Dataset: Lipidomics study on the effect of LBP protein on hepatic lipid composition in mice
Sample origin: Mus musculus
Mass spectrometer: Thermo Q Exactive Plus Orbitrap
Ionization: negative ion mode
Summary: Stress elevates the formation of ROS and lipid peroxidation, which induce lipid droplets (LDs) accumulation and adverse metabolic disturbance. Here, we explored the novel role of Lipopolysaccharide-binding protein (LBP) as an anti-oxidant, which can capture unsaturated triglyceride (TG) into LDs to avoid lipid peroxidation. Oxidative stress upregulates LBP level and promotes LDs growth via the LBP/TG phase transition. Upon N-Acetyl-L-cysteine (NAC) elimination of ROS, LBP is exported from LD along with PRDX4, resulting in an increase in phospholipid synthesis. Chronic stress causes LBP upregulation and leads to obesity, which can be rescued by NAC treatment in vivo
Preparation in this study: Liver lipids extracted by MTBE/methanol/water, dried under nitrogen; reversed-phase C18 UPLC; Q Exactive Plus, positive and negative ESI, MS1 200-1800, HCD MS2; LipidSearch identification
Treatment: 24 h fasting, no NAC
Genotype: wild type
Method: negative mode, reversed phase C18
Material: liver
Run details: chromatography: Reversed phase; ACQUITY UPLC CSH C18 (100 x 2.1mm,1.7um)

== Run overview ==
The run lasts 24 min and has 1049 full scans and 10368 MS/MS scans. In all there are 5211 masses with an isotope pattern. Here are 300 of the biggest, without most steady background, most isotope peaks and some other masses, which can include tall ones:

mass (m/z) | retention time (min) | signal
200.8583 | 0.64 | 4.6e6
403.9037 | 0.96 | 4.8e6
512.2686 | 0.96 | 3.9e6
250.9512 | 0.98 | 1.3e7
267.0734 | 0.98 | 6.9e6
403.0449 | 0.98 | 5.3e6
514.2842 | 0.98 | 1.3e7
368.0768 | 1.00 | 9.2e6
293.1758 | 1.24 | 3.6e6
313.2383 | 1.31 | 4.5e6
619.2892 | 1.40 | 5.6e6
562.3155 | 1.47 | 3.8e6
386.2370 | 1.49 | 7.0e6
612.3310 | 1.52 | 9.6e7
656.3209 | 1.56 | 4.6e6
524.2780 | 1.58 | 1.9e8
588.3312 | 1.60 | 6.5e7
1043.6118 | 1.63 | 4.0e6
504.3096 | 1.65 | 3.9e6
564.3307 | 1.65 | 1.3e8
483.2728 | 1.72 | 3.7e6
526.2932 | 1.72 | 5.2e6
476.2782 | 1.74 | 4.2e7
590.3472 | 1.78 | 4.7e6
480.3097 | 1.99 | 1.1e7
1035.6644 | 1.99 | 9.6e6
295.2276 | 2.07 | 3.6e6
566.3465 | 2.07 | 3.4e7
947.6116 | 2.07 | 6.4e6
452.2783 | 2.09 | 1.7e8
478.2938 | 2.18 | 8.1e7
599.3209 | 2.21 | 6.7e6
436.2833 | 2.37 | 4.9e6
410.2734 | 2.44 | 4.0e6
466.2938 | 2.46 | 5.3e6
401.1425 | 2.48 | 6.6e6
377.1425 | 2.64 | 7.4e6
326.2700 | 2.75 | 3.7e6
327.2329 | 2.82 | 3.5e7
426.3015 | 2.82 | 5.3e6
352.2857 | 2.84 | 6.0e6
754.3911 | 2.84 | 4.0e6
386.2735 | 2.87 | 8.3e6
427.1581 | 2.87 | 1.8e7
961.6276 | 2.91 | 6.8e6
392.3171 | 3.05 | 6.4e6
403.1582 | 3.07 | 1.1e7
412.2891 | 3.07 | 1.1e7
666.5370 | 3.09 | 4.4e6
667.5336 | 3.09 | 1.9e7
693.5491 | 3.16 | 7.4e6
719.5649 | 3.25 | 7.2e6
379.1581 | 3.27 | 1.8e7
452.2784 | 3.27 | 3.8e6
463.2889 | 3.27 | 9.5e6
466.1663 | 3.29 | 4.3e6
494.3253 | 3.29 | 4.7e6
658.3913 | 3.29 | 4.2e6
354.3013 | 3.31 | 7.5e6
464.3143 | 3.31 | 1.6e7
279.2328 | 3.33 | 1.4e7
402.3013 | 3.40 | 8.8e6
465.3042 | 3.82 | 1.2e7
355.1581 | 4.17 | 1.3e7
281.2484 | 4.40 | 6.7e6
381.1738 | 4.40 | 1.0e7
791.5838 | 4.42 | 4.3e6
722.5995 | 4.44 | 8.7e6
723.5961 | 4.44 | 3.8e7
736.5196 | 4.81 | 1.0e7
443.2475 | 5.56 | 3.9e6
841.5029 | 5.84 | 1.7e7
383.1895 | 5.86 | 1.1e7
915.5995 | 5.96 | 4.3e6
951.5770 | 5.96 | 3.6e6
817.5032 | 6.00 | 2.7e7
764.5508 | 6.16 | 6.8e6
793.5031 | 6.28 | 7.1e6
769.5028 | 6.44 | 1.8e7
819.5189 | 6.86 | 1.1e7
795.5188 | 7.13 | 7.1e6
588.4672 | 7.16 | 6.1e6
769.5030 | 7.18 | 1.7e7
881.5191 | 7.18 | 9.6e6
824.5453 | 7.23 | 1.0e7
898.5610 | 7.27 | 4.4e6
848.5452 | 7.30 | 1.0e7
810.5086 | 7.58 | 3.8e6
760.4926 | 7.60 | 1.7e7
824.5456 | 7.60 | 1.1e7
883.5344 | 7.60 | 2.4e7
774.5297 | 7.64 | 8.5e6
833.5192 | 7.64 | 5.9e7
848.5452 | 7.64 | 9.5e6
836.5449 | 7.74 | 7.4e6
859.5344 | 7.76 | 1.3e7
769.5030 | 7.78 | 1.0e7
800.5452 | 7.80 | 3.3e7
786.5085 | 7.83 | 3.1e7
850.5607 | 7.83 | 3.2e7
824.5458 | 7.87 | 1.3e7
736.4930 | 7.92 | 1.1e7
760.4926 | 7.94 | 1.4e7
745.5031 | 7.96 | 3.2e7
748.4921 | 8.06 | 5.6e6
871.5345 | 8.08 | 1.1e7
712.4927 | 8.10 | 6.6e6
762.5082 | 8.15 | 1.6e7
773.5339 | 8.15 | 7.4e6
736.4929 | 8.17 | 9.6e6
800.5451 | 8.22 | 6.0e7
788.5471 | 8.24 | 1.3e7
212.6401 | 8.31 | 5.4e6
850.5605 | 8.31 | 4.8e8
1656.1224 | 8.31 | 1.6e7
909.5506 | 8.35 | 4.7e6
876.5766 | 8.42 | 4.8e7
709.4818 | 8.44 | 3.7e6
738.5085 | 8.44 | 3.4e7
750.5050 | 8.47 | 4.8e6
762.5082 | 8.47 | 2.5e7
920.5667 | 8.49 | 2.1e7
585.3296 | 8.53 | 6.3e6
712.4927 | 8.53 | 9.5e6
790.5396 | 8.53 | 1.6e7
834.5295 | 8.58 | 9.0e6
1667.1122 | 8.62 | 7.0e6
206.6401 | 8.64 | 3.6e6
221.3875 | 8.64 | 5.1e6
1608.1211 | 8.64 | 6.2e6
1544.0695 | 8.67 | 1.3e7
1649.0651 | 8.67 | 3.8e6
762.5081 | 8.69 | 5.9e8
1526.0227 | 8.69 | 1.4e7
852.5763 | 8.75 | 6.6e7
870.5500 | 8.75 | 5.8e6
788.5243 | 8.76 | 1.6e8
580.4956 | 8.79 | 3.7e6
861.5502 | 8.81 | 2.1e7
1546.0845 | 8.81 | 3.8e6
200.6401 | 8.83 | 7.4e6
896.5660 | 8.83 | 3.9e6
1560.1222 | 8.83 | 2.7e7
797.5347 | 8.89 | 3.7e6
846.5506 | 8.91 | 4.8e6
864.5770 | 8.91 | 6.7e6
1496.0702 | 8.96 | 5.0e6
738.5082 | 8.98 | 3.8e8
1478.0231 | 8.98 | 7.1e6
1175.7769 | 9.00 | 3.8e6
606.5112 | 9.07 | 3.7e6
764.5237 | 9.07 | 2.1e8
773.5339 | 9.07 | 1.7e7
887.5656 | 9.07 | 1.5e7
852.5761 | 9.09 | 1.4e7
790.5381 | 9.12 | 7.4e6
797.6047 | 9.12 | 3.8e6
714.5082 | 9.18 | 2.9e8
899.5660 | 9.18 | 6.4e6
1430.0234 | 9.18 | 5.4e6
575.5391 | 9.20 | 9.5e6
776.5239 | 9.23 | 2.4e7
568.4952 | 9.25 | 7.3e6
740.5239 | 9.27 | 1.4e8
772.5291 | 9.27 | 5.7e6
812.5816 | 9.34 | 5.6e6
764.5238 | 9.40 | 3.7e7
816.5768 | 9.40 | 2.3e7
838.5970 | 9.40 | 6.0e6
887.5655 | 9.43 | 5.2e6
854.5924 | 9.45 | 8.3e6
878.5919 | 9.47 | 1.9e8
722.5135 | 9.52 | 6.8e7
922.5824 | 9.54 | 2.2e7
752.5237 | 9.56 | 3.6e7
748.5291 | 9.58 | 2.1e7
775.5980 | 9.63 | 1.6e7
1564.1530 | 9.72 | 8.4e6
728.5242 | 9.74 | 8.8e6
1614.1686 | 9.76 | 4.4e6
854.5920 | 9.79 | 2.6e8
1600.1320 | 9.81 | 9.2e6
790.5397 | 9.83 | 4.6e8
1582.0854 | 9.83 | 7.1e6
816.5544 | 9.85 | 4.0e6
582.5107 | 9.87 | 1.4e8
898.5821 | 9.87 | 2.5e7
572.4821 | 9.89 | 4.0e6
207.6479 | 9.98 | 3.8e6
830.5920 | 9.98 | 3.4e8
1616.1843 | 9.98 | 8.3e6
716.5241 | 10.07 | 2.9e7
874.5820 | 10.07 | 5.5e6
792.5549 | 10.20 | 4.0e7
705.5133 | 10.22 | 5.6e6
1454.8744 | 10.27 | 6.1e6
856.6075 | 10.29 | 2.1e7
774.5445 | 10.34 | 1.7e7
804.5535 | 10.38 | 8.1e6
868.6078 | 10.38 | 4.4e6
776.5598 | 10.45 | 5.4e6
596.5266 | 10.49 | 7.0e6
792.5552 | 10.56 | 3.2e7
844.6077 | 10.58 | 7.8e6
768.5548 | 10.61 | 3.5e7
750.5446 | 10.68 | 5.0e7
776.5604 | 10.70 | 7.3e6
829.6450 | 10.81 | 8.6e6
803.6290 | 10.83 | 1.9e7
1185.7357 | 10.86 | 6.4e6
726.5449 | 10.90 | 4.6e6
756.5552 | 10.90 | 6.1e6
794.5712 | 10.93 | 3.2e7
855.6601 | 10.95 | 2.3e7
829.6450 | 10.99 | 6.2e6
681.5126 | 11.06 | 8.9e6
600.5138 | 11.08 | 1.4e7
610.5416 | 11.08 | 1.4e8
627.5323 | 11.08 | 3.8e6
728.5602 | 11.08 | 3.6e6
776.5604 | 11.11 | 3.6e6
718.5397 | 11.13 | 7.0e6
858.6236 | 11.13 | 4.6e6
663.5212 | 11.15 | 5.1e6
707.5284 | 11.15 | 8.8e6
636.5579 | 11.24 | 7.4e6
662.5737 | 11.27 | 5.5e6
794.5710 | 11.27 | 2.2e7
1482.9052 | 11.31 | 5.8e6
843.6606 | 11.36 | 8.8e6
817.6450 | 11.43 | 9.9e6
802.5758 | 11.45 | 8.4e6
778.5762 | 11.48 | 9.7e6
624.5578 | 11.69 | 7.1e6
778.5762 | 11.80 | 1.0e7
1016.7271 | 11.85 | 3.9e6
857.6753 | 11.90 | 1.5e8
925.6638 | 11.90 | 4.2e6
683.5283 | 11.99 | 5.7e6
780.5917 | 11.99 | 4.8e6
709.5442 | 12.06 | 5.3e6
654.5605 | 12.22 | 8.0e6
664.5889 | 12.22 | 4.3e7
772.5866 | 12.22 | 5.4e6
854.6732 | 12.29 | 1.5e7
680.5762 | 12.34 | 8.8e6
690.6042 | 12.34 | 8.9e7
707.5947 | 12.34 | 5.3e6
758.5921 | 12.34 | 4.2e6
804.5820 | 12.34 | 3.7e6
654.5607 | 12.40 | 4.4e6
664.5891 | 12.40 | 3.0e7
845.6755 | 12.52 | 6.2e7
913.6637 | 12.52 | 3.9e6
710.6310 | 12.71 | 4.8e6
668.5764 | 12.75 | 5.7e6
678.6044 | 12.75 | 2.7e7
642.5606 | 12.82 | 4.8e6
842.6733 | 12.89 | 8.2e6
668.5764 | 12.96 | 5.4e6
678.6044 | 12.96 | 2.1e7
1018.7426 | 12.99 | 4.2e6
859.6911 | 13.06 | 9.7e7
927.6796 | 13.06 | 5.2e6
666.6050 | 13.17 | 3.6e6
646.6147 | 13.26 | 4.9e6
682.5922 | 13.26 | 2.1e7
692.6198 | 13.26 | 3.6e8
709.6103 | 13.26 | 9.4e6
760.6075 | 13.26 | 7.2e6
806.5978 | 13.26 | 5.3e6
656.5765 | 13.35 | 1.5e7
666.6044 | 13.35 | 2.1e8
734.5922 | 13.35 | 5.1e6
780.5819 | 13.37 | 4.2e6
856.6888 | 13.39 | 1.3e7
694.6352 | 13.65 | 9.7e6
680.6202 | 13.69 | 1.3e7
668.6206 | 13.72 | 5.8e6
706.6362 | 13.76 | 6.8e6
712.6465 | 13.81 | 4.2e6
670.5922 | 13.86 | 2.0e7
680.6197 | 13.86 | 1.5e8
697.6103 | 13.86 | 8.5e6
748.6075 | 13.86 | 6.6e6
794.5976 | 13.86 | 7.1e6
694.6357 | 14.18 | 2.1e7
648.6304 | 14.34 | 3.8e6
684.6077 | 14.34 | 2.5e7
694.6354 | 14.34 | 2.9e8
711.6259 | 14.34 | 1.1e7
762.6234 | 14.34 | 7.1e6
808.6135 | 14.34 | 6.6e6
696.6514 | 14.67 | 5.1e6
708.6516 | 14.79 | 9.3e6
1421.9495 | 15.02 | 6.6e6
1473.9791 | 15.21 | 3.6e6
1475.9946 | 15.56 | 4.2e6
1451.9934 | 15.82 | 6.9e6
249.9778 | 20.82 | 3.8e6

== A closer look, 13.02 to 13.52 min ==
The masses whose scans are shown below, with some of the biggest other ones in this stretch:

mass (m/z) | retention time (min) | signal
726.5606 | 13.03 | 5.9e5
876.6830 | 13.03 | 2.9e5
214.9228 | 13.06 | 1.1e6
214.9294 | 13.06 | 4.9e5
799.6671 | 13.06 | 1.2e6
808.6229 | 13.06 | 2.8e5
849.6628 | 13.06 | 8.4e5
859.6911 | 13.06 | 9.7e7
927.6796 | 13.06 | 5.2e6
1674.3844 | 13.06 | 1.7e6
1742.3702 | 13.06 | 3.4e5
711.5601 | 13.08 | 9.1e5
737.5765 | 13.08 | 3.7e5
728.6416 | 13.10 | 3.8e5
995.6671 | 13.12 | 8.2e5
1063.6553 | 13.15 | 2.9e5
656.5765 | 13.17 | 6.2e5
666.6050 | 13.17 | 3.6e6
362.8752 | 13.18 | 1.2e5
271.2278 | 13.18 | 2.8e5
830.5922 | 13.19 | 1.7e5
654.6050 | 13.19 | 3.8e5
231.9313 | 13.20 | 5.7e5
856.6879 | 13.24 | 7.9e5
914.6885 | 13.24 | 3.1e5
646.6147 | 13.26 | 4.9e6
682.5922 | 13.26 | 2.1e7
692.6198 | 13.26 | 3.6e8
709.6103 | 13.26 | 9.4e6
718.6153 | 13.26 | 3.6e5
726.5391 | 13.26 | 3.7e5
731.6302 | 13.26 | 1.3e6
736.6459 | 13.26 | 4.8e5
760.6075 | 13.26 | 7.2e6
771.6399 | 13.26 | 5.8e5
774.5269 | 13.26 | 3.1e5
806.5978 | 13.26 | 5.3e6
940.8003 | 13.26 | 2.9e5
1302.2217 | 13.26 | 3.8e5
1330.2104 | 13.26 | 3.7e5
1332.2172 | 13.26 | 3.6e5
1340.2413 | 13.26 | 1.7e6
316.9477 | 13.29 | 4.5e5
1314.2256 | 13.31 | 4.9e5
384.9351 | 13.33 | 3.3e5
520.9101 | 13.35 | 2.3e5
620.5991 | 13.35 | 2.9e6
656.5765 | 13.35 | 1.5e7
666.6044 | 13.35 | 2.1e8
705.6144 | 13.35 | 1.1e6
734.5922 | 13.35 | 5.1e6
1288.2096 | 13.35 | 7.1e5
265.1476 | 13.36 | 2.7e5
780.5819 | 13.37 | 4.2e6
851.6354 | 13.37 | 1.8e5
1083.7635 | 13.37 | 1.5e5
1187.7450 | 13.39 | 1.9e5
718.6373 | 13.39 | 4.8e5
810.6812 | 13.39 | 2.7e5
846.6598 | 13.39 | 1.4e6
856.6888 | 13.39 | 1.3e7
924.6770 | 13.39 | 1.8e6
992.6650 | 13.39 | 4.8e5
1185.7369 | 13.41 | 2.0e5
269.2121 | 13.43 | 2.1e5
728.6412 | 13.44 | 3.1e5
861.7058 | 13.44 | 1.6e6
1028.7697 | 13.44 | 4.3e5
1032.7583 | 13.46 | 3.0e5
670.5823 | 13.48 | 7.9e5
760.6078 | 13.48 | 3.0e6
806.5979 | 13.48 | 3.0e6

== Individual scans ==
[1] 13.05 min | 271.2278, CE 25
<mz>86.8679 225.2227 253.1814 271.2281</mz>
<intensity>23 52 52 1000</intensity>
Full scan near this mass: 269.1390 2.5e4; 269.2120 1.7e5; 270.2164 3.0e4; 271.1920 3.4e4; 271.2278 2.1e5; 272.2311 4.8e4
Composition C16H31O3-; not identified further.

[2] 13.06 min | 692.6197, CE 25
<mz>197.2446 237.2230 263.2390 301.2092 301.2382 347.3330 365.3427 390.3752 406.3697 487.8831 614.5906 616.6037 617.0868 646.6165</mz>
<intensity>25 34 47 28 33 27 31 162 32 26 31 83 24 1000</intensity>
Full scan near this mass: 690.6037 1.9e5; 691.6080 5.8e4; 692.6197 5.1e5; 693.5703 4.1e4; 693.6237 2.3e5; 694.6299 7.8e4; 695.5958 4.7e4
Composition C43H82NO5-; not identified further.

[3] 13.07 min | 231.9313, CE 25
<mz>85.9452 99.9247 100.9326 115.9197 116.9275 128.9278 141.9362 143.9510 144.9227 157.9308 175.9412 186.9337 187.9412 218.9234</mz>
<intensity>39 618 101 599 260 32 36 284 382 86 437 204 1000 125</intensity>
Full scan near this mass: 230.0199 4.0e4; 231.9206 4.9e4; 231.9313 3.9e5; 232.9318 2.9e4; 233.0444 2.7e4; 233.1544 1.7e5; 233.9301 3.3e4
Likely inorganic or metal-containing ion.

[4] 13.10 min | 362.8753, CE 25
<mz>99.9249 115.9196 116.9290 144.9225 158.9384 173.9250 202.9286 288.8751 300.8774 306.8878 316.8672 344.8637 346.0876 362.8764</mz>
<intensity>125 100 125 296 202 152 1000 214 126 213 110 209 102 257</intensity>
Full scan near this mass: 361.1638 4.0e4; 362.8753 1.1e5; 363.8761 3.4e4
Likely inorganic or metal-containing ion.

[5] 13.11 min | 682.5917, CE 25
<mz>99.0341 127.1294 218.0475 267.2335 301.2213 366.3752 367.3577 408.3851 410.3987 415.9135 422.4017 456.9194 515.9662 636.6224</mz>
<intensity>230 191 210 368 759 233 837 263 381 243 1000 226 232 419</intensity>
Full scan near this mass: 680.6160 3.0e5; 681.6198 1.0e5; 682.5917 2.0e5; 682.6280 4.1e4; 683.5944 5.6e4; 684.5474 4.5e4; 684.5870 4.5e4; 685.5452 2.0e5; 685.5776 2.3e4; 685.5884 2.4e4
Comes out with scan 2, and together they fit one molecule, C42H81NO3, as [M+HCOO]- there and [M+Cl]- here. So this ion is probably C42H81ClNO3-.

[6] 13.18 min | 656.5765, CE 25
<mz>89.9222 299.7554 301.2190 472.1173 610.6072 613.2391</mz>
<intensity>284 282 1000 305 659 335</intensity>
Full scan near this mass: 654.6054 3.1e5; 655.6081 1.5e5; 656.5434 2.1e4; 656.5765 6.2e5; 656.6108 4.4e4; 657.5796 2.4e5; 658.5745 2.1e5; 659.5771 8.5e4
Tentative composition C40H79ClNO3-. This ion alone may not settle the call. Much of the strong signal is not assigned to this ion.

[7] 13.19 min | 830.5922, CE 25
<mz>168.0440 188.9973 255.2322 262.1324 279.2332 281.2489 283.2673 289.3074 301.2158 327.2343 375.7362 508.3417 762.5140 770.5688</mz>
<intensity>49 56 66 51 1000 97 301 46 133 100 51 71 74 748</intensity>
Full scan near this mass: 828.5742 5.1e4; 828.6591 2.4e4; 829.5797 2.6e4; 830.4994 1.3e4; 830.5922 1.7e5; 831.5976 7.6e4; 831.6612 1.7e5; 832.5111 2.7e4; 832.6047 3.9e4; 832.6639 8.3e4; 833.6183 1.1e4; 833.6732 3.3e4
Likely formula C44H84NO8P ([M+HCOO]-, ion C45H85NO10P-). Likely class: Glycerophospholipids.
Peak assignments: 770.5688 C43H81NO8P- (C2H4O2 lost); 508.3417 C25H51NO7P-; 281.2489 C18H33O2-; 279.2332 C18H31O2-; 255.2322 C16H31O2-

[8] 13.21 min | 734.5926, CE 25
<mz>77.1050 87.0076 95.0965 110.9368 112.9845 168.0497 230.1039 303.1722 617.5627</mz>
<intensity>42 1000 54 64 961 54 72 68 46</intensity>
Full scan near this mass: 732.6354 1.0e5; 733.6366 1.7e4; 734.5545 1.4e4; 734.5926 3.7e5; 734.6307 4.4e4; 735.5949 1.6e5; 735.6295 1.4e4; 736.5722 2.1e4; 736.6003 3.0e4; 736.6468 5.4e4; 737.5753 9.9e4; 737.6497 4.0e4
Tentative composition C42H81NNaO7-. This ion alone may not settle the call.

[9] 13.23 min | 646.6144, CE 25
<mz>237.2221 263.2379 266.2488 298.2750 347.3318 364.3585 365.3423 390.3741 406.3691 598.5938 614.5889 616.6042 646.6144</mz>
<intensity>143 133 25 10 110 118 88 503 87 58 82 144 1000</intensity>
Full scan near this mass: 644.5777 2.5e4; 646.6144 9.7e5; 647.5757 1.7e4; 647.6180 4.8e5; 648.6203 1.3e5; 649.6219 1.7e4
Elutes with scan 2, and together they fit one molecule, C42H81NO3, as [M+HCOO]- there and [M-H]- here. So this ion is probably C42H80NO3-.
Peak assignments: 646.6144 C42H80NO3- precursor; 616.6042 C41H78NO2- (CH2O lost); 614.5889 C41H76NO2- (CH4O lost); 598.5938 C41H76NO- (CH4O2 lost); 406.3691 C26H48NO2-; 390.3741 C26H48NO-; 365.3423 C24H45O2-; 364.3585 C24H46NO-; 347.3318 C24H43O-; 266.2488 C17H32NO-; 263.2379 C18H31O-; 237.2221 C16H29O-

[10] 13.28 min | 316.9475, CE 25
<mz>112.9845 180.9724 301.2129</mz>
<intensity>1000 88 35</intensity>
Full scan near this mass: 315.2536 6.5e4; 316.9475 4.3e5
Likely inorganic or metal-containing ion.

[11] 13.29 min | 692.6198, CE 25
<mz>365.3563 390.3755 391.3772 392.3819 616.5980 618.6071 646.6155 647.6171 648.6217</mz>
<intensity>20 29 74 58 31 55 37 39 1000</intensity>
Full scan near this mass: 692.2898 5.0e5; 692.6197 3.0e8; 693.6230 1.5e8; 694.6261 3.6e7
Tentative composition C43H82NO5-.

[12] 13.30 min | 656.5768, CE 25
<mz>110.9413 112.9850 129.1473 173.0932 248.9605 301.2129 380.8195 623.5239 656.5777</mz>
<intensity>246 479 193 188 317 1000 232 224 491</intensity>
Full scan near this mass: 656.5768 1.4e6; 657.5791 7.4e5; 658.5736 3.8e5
Tentative composition C40H79ClNO3-. This ion alone may not settle the call. Much of the strong signal is not assigned to this ion.

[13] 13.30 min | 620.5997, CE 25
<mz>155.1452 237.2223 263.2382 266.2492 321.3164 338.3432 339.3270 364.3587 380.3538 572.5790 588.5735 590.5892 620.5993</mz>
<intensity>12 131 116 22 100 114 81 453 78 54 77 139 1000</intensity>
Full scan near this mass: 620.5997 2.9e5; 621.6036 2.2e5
Appears at about the same time as scan 12, and together they fit one molecule, C40H79NO3, as [M+Cl]- there and [M-H]- here. Level 3: C40H79NO3 | [M-H]- | Cer 40:1;O2 or isomer. Sum composition; the individual chains are not resolved. Class: ceramide.
Peak assignments: 620.5993 C40H78NO3- precursor; 590.5892 C39H76NO2- (CH2O lost); 588.5735 C39H74NO2- (CH4O lost); 380.3538 C24H46NO2-; 364.3587 C24H46NO-; 339.3270 C22H43O2-; 338.3432 C22H44NO-; 321.3164 C22H41O-; 263.2382 C18H31O-; 237.2223 C16H29O-

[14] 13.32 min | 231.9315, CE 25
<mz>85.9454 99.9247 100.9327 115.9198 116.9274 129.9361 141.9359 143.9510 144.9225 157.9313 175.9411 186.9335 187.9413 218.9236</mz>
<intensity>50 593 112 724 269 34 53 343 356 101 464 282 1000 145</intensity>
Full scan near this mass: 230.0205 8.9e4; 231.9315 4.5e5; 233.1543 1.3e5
Likely inorganic or metal-containing ion.

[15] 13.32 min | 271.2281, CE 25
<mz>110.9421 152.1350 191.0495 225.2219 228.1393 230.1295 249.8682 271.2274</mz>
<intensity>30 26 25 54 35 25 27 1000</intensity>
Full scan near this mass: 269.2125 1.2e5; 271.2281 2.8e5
Composition C16H31O3-; not identified further.

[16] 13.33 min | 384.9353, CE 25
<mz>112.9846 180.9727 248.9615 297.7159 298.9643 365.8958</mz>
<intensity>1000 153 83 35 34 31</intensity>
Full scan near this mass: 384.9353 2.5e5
Likely salt cluster ion: C6O6F9Na2-.

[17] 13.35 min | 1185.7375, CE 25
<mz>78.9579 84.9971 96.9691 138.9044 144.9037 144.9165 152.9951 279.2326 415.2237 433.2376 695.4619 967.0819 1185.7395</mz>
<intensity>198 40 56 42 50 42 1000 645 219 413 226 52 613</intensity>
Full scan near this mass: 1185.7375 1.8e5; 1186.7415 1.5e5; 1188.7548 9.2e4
Likely formula C63H112O16P2 ([M-H]-, ion C63H111O16P2-). Likely class: Glycerophospholipids.
Possible structures for C63H112O16P2 [M-H]- (probability): CCCCCC=CCC=CCCCCCCCC(=O)OCC(O)COP(=O)(O)OCC(O)COP(=O)(O)OCC(COC(=O)CCCCCCCC=CCC=CCCCCC)OC(=O)CCCCCCCC=CCC=CCCCCC 0.43; 1,2,2'-trilinoleoyl-,1'-monolysocardiolipin, CCCCCC=CCC=CCCCCCCCC(=O)OCC(COP(=O)(O)OCC(O)COP(=O)(O)OCC(CO)OC(=O)CCCCCCCC=CCC=CCCCCC)OC(=O)CCCCCCCC=CCC=CCCCCC 0.15; something else 0.42
Peak assignments: 1185.7395 C63H111O16P2- precursor; 695.4619 C32H73O11P2-; 433.2376 C28H33O4-; 279.2326 C18H31O2-; 152.9951 C3H6O5P-; 96.9691 H2O4P-

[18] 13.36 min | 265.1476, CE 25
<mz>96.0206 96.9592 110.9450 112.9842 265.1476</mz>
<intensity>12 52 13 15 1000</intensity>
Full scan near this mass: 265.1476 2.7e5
Likely formula C12H26O4S ([M-H]-, ion C12H25O4S-). Likely class: Organic sulfuric acids and derivatives. A better scan would help confirm this.
Possible structures for C12H26O4S [M-H]- (probability): Dodecyl sulfate, CCCCCCCCCCCCOS(=O)(=O)O 0.34; something else 0.66
Peak assignments: 265.1476 C12H25O4S- precursor; 96.9592 HO4S-; 96.0206 C5H4O2-•

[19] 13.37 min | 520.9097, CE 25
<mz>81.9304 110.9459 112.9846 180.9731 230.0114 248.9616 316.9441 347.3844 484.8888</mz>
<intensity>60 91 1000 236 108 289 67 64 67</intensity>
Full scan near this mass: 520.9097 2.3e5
Likely inorganic or metal-containing ion.

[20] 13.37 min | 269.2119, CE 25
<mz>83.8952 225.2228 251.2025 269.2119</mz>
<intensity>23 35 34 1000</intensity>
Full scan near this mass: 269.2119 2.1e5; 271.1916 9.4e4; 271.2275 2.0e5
Tentative composition C16H29O3-.

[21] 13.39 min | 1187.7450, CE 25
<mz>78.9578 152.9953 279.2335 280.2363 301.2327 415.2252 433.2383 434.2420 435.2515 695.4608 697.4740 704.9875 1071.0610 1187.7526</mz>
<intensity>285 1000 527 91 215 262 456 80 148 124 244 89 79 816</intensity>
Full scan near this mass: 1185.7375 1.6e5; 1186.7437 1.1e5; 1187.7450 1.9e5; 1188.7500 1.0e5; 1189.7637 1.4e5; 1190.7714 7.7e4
Tentative composition C63H111O16P2-. What was isolated is the M+2 isotope of that ion.

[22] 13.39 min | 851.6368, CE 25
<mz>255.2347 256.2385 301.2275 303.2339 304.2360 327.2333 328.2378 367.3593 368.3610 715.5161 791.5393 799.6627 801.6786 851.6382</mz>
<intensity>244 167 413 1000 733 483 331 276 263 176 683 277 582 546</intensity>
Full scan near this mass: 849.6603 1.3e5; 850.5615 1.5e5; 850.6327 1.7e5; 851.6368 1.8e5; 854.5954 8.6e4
Tentative composition C49H89NO8P-. What was isolated is the M+1 isotope of that ion.

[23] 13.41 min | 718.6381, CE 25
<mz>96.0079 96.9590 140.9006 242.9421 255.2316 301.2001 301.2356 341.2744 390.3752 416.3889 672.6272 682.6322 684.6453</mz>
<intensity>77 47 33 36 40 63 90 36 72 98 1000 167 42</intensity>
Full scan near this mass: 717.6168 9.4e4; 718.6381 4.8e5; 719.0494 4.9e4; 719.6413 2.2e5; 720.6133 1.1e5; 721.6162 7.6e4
Composition C45H84NO5-; not identified further.

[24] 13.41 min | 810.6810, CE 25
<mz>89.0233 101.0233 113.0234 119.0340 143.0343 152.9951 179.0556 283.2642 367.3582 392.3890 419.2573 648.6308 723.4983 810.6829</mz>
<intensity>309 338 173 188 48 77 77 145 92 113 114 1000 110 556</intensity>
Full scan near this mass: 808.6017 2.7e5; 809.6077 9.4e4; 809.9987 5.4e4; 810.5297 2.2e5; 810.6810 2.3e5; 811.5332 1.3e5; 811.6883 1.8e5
[M-H]- of HexCer 42:1;O2, C48H93NO8.
Peak assignments: 810.6829 C48H92NO8- precursor; 648.6308 C42H82NO3-; 392.3890 C26H50NO-; 367.3582 C24H47O2-; 283.2642 C18H35O2-; 179.0556 C6H11O6-; 143.0343 C6H7O4-; 119.0340 C4H7O4-; 113.0234 C5H5O3-; 101.0233 C4H5O3-

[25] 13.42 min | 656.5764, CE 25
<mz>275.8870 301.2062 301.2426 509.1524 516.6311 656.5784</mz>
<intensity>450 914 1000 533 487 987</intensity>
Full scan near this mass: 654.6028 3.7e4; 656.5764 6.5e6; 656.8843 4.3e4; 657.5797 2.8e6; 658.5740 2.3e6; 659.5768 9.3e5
Comes out with scan 13, and together they fit one molecule, C40H79NO3, as [M-H]- there and [M+Cl]- here. So this ion is probably C40H79ClNO3-.

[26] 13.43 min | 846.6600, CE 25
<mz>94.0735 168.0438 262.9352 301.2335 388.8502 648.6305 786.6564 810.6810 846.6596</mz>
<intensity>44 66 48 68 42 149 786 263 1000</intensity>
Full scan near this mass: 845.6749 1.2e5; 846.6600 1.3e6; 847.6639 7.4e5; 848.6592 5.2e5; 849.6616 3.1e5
Appears at about the same time as scan 24, and the two masses fit one molecule, C48H93NO8, as [M-H]- there and [M+Cl]- here. So this ion is probably C48H93ClNO8-.

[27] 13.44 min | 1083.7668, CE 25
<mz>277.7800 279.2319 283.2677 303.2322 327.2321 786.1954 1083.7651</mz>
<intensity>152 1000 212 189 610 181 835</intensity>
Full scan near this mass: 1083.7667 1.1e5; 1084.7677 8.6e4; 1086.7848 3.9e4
Likely formula C64H109O11P ([M-H]-, ion C64H108O11P-). Likely class: Glycerophospholipids.
Peak assignments: 1083.7651 C64H108O11P- precursor; 327.2321 C22H31O2-; 303.2322 C20H31O2-; 279.2319 C18H31O2-

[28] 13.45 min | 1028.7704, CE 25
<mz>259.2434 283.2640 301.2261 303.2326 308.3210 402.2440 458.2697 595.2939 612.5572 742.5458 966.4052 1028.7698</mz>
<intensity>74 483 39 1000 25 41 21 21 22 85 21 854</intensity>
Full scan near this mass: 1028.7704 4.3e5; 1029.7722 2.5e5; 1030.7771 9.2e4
Likely formula C61H108NO9P ([M-H]-, ion C61H107NO9P-). Likely class: Glycerophospholipids.
Peak assignments: 1028.7698 C61H107NO9P- precursor; 402.2440 C27H32NO2-; 303.2326 C20H31O2-; 283.2640 C18H35O2-; 259.2434 C19H31-

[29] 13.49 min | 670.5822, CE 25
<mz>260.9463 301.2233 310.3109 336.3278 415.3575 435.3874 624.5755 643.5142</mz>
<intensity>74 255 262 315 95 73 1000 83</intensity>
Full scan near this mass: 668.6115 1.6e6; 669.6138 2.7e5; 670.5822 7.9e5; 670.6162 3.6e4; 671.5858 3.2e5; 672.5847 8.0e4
Ranked ion formulas (unconfirmed): C40H80NO4S- 0.34. Precursor loses CH2O2 to 624.5755.

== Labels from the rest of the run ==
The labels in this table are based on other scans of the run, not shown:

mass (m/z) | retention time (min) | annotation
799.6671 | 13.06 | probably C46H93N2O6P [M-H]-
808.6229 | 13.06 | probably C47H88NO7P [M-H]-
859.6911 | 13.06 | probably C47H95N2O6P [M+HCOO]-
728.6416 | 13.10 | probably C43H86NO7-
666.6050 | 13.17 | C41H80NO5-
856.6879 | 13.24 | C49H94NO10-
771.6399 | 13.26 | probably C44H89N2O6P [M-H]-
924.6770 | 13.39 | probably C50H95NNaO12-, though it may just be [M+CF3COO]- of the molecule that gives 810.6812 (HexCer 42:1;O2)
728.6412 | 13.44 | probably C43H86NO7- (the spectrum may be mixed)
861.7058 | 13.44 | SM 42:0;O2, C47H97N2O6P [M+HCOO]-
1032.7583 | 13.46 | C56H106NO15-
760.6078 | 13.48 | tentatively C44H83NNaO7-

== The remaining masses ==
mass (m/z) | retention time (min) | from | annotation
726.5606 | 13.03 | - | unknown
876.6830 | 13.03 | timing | probably [M+NO3]- of the molecule that gives 859.6911 (C47H95N2O6P)
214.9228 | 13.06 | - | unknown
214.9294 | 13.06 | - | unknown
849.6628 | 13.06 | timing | probably [M+Cl]- of the molecule that gives 859.6911 (C47H95N2O6P)
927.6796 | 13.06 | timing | probably [M+HCOO+HCOONa]- of the molecule that gives 859.6911 (C47H95N2O6P)
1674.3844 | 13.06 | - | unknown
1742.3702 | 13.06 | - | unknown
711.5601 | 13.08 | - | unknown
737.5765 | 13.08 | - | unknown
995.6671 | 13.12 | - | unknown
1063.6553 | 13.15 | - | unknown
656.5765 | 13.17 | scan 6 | tentatively C40H79ClNO3- (the spectrum may be mixed)
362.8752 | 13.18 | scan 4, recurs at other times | probably an inorganic or metal-containing ion (perhaps background, or a peak's tail)
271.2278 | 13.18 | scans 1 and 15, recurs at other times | probably C16H31O3- (perhaps background, or a peak's tail)
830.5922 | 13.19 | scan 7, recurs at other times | probably C44H84NO8P [M+HCOO]- (perhaps background, or a peak's tail)
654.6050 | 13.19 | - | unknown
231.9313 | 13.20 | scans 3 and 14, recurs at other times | probably an inorganic or metal-containing ion (perhaps background, or a peak's tail)
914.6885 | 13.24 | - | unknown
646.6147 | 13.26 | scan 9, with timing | probably [M-H]- of the molecule that gives 692.6198 (C42H81NO3)
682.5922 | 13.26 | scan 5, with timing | probably [M+Cl]- of the molecule that gives 692.6198 (C42H81NO3)
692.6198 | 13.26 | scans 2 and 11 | probably C43H82NO5-, which with 646.6147, 682.5922, 709.6103 and 760.6075 fits [M+HCOO]- of C42H81NO3
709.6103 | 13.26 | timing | probably [M+NO3]- of the molecule that gives 692.6198 (C42H81NO3)
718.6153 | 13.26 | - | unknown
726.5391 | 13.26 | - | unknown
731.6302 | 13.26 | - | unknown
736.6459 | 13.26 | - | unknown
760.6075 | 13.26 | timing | probably [M+HCOO+HCOONa]- of the molecule that gives 692.6198 (C42H81NO3)
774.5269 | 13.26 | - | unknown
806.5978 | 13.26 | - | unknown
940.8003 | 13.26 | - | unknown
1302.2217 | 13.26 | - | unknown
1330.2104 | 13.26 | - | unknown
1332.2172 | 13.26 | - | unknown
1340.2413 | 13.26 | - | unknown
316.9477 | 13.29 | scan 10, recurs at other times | probably an inorganic or metal-containing ion (perhaps background, or a peak's tail)
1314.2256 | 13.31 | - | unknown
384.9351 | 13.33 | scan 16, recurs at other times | probably a salt cluster ion (perhaps background, or a peak's tail)
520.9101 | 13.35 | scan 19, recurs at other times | probably an inorganic or metal-containing ion (perhaps background, or a peak's tail)
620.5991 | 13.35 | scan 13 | tentatively Cer 40:1;O2 or an isomer, C40H79NO3 [M-H]-
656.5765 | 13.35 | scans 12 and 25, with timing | probably [M+Cl]- of the molecule that gives 620.5991 (tentatively Cer 40:1;O2 or an isomer)
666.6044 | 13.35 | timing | probably [M+HCOO]- of the molecule that gives 620.5991 (tentatively Cer 40:1;O2 or an isomer)
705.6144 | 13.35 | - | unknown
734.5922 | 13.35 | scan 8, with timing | tentatively C42H81NNaO7-, though it may just be [M+CF3COO]- of the molecule that gives 620.5991 (tentatively Cer 40:1;O2 or an isomer)
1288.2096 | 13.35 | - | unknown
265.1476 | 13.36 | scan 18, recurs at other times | probably C12H26O4S [M-H]- (perhaps background, or a peak's tail)
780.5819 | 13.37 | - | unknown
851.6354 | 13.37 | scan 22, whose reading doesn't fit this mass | unknown
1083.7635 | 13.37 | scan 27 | probably C64H109O11P [M-H]-
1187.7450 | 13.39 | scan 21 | perhaps an isotope peak of C63H111O16P2-
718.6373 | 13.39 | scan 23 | probably C45H84NO5-
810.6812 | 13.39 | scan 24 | HexCer 42:1;O2, C48H93NO8 [M-H]-
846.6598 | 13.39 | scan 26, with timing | probably [M+Cl]- of the molecule that gives 810.6812 (HexCer 42:1;O2)
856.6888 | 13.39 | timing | probably [M+HCOO]- of the molecule that gives 810.6812 (HexCer 42:1;O2)
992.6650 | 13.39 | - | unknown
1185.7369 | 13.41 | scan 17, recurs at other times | probably C63H112O16P2 [M-H]- (perhaps background, or a peak's tail)
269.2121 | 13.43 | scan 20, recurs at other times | tentatively C16H29O3- (perhaps background, or a peak's tail)
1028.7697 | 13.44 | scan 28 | probably C61H108NO9P [M-H]-
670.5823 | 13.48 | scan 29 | unknown
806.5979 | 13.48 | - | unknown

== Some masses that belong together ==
- At 13.06 min, 4 masses probably come from one molecule, C47H95N2O6P: 859.6911 [M+HCOO]-, 849.6628 [M+Cl]-, 876.6830 [M+NO3]- and 927.6796 [M+HCOO+HCOONa]-.
- At 13.26 min, 5 masses probably come from one molecule, C42H81NO3: 692.6198 [M+HCOO]-, 646.6147 [M-H]-, 682.5922 [M+Cl]-, 709.6103 [M+NO3]- and 760.6075 [M+HCOO+HCOONa]-.
- At 13.35 min, 3 masses probably come from one molecule, tentatively Cer 40:1;O2 or an isomer (C40H79NO3): 620.5991 [M-H]-, 666.6044 [M+HCOO]- and 656.5765 [M+Cl]-.
- At 13.39 min, 3 masses probably come from one molecule, HexCer 42:1;O2 (C48H93NO8): 810.6812 [M-H]-, 856.6888 [M+HCOO]- and 846.6598 [M+Cl]-.